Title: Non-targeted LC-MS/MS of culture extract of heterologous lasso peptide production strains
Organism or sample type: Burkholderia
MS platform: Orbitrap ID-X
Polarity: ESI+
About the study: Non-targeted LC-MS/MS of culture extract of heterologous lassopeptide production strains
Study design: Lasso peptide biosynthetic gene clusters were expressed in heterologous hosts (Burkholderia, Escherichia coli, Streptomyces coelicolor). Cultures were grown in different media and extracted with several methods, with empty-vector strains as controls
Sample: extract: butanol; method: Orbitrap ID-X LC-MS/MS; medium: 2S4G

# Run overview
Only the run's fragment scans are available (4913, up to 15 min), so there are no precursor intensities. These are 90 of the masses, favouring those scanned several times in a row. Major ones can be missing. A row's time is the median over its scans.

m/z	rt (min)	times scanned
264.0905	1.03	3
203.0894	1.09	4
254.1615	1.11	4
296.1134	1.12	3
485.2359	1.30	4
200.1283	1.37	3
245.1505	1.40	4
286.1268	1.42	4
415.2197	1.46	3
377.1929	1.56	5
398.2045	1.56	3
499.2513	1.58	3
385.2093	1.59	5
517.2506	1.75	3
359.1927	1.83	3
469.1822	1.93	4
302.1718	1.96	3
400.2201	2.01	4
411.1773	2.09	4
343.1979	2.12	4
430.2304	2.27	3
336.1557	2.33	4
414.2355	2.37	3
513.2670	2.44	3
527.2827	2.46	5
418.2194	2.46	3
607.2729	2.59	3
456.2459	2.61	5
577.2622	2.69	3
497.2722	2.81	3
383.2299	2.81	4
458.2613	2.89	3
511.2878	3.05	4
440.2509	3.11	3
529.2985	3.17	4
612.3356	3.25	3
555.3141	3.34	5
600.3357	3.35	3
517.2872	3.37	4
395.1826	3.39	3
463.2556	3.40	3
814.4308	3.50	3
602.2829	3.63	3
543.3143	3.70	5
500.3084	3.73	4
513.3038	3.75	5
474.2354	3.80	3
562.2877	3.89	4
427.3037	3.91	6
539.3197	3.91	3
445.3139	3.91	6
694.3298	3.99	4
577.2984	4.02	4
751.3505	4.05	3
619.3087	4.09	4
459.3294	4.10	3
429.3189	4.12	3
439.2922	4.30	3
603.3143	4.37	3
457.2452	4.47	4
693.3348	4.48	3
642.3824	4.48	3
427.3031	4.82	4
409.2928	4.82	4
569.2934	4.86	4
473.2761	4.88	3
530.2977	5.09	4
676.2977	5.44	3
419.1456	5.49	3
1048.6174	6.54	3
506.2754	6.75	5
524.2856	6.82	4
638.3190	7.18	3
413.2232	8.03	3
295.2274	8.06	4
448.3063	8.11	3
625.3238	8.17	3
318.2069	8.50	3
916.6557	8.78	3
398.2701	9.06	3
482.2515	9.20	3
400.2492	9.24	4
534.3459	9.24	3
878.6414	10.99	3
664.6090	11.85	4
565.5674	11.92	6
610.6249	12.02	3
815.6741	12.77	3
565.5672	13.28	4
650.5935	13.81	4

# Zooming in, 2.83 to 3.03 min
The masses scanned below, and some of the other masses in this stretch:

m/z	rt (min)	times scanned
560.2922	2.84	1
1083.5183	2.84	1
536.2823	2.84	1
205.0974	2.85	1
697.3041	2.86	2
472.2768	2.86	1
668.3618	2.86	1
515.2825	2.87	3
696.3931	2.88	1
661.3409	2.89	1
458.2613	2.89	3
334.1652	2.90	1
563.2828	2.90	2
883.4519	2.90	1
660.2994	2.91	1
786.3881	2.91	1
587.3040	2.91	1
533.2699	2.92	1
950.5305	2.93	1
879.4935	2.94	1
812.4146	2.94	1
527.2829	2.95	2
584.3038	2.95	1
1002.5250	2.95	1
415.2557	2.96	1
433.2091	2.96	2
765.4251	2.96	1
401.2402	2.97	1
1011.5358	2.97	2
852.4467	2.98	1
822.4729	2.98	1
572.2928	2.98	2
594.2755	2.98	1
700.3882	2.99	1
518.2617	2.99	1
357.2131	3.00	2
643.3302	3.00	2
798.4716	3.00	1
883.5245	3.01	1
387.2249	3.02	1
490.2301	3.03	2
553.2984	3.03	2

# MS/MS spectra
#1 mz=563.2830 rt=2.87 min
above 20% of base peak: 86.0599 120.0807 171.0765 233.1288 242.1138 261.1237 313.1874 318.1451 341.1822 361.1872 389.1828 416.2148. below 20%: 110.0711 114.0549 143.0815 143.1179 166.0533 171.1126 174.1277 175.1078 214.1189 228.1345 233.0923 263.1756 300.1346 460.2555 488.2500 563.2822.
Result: Neutral losses: C2H5NO2 to 488.2500. Likely formula C26H38N6O8 ([M+H]+, ion C26H39N6O8+). Estimated probability 0.87. Likely class: Carboxylic acids and derivatives.
Candidates for C26H38N6O8 [M+H]+, with the chance of each:
- CC(NC(=O)CNC(=O)C1CC(O)CN1C(=O)C(N)Cc1ccccc1)C(=O)NC(C(=O)NCC(=O)O)C(C)C (in silico), p=18%
- none of these, p=82%

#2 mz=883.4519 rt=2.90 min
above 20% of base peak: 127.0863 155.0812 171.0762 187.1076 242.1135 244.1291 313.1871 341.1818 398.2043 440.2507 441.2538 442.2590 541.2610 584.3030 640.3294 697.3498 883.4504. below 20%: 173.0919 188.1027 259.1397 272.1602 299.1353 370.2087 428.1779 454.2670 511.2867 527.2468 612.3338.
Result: Tentative composition C38H63N10O14+. Estimated probability 0.52.

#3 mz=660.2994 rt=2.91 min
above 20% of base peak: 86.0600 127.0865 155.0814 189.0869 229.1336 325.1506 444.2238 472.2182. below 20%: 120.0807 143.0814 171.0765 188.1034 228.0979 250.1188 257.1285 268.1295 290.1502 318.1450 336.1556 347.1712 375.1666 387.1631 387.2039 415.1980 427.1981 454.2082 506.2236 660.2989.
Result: Likely formula C30H41N7O10 ([M+H]+, ion C30H42N7O10+). Estimated probability 0.98.

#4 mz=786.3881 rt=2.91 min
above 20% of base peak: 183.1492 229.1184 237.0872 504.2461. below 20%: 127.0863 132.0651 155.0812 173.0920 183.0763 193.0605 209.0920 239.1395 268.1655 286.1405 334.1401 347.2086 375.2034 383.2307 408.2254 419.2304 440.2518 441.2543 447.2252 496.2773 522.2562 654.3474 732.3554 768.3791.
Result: Neutral losses: H2O to 768.3791. Fragments with one fitting formula: 132.0651 C5H10NO3+, 127.0863 C6H11N2O+. Formula: undetermined. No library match.

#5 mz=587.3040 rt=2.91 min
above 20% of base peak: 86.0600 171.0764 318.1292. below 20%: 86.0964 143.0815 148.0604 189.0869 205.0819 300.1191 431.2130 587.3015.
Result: Likely formula C25H42N6O10 ([M+H]+, ion C25H43N6O10+). Estimated probability 0.98. Likely class: Carboxylic acids and derivatives.

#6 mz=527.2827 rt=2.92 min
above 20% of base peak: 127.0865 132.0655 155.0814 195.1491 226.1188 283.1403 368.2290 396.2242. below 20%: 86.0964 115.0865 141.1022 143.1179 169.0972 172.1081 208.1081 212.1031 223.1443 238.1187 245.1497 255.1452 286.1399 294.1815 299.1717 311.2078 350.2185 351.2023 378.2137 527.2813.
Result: Likely formula C23H38N6O8 ([M+H]+, ion C23H39N6O8+). Estimated probability 0.83.

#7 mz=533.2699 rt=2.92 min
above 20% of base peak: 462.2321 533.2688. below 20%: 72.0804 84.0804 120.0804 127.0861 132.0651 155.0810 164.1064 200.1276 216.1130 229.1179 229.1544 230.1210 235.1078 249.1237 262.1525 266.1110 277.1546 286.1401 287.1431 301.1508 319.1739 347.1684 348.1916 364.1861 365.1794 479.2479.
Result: Likely formula C23H38N6O7 ([M+Na]+, ion C23H38N6NaO7+). Estimated probability 0.84. Likely class: Polypeptides. This scan alone may not settle the call.

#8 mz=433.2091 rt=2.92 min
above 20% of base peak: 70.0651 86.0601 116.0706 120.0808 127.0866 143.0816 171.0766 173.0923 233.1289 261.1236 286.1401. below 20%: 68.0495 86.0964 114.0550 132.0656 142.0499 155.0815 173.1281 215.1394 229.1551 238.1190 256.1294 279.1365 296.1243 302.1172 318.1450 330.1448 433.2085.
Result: Likely formula C21H28N4O6 ([M+H]+, ion C21H29N4O6+). Estimated probability 0.99. Likely class: Carboxylic acids and derivatives.
Candidates for C21H28N4O6 [M+H]+, with the chance of each:
- NC(Cc1ccccc1)C(=O)N1CC(O)CC1C(=O)NCC(=O)N1CCCC1C(=O)O (in silico), p=22%
- none of these, p=78%

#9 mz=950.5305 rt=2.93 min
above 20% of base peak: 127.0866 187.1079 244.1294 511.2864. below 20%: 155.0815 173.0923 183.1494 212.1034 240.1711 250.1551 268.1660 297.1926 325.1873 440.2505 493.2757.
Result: Fragments with one fitting formula: 155.0815 C7H11N2O2+, 127.0866 C6H11N2O+. Formula: undetermined. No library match.

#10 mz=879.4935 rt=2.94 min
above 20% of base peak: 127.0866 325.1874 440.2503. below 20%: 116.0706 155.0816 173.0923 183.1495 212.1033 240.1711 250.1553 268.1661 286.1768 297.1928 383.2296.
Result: Likely formula C20H33N5O6 ([2M+H]+, ion C40H67N10O12+). This ion alone may not settle the call. Estimated probability 0.73.

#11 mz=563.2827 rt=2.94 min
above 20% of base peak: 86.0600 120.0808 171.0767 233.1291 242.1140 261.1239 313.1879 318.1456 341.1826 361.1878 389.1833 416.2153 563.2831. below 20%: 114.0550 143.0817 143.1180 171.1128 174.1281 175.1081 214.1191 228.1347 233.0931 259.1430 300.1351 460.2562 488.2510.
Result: Neutral losses: C2H5NO2 to 488.2510. Likely formula C26H38N6O8 ([M+H]+, ion C26H39N6O8+). Estimated probability 0.87. Likely class: Carboxylic acids and derivatives.
Candidates for C26H38N6O8 [M+H]+, with the chance of each:
- CC(NC(=O)CNC(=O)C1CC(O)CN1C(=O)C(N)Cc1ccccc1)C(=O)NC(C(=O)NCC(=O)O)C(C)C (in silico), p=18%
- none of these, p=82%

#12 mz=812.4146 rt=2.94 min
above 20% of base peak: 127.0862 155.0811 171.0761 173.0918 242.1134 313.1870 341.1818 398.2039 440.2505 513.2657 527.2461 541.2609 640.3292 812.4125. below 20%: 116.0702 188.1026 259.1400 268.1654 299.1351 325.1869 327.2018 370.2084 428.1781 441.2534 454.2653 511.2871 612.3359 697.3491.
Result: Tentative composition C35H58N9O13+. Estimated probability 0.56.

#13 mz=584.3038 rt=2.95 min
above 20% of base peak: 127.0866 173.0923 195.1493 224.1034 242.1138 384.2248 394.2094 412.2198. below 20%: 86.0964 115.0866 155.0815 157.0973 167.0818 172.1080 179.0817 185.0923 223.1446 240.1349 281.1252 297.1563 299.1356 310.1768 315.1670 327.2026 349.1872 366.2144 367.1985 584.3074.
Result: Fragments with one fitting formula: 173.0923 C7H13N2O3+, 167.0818 C8H11N2O2+, 155.0815 C7H11N2O2+, 127.0866 C6H11N2O+, 86.0964 C5H12N+. Formula: undetermined. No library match.

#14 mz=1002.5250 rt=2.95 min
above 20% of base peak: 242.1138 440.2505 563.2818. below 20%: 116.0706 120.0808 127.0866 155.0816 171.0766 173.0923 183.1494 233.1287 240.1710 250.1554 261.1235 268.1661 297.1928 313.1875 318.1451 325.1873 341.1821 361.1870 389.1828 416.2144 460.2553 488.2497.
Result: Fragments with one fitting formula: 173.0923 C7H13N2O3+, 171.0766 C7H11N2O3+, 155.0816 C7H11N2O2+, 127.0866 C6H11N2O+. Formula: undetermined. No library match.

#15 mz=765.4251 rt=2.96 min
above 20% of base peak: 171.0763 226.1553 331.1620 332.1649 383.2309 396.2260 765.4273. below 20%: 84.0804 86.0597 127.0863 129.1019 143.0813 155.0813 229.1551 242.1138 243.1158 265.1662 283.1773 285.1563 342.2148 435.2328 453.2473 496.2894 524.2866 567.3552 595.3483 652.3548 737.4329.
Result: Fragments with one fitting formula: 171.0763 C7H11N2O3+, 143.0813 C6H11N2O2+, 127.0863 C6H11N2O+, 86.0597 C4H8NO+, 84.0804 C5H10N+. Possible markers: 84.0804 (lysine or pipecolate immonium). Formula: undetermined. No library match.

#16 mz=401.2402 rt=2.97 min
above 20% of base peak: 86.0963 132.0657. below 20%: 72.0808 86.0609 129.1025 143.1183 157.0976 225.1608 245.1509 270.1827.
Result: Likely formula C18H32N4O6 ([M+H]+, ion C18H33N4O6+). Estimated probability 0.97.

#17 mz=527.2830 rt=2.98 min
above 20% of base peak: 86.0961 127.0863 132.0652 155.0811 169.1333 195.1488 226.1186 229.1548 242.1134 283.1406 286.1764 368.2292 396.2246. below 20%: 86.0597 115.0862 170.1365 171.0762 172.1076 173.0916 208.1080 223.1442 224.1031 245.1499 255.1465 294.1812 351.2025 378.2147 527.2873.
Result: Likely formula C23H38N6O8 ([M+H]+, ion C23H39N6O8+). Estimated probability 0.81.

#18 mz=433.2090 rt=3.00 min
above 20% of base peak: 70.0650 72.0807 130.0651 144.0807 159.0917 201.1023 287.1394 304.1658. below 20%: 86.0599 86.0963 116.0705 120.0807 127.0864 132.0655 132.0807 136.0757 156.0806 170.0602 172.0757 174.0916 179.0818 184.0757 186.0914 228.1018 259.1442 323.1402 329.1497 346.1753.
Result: Neutral losses: C5H7NO3 to 304.1658. Likely formula C21H28N4O6 ([M+H]+, ion C21H29N4O6+). This scan alone may not settle the call. Estimated probability 0.88.
Candidates for C21H28N4O6 [M+H]+, with the chance of each:
- NC(Cc1ccccc1)C(=O)N1CC(O)CC1C(=O)NCC(=O)N1CCCC1C(=O)O (in silico), p=18%
- none of these, p=82%

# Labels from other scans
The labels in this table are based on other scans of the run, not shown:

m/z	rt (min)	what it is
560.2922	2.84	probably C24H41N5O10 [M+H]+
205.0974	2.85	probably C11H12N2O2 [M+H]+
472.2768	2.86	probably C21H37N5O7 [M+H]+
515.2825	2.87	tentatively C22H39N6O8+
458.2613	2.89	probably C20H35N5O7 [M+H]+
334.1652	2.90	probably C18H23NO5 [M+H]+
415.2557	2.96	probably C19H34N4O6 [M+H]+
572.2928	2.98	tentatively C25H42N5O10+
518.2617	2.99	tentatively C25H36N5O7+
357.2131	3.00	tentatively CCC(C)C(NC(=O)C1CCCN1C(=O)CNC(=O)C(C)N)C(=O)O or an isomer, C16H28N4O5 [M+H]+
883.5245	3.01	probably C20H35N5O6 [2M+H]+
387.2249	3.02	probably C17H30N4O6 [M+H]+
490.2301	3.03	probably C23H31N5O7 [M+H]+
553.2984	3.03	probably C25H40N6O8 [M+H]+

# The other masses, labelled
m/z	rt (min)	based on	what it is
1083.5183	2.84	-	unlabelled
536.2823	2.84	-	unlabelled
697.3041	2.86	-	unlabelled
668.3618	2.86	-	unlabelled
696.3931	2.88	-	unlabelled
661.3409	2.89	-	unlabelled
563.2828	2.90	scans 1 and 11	probably C26H38N6O8 [M+H]+
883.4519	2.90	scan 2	tentatively C38H63N10O14+
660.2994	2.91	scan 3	probably C30H41N7O10 [M+H]+
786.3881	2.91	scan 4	unlabelled
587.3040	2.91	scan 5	probably C25H42N6O10 [M+H]+
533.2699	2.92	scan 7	probably C23H38N6O7 [M+Na]+
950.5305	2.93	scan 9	unlabelled
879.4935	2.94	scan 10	probably C20H33N5O6 [2M+H]+
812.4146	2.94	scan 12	tentatively C35H58N9O13+
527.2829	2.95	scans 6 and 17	probably C23H38N6O8 [M+H]+
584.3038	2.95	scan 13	unlabelled
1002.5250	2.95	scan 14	unlabelled
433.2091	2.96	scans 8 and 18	probably C21H28N4O6 [M+H]+
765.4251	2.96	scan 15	unlabelled
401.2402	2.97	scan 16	probably C18H32N4O6 [M+H]+
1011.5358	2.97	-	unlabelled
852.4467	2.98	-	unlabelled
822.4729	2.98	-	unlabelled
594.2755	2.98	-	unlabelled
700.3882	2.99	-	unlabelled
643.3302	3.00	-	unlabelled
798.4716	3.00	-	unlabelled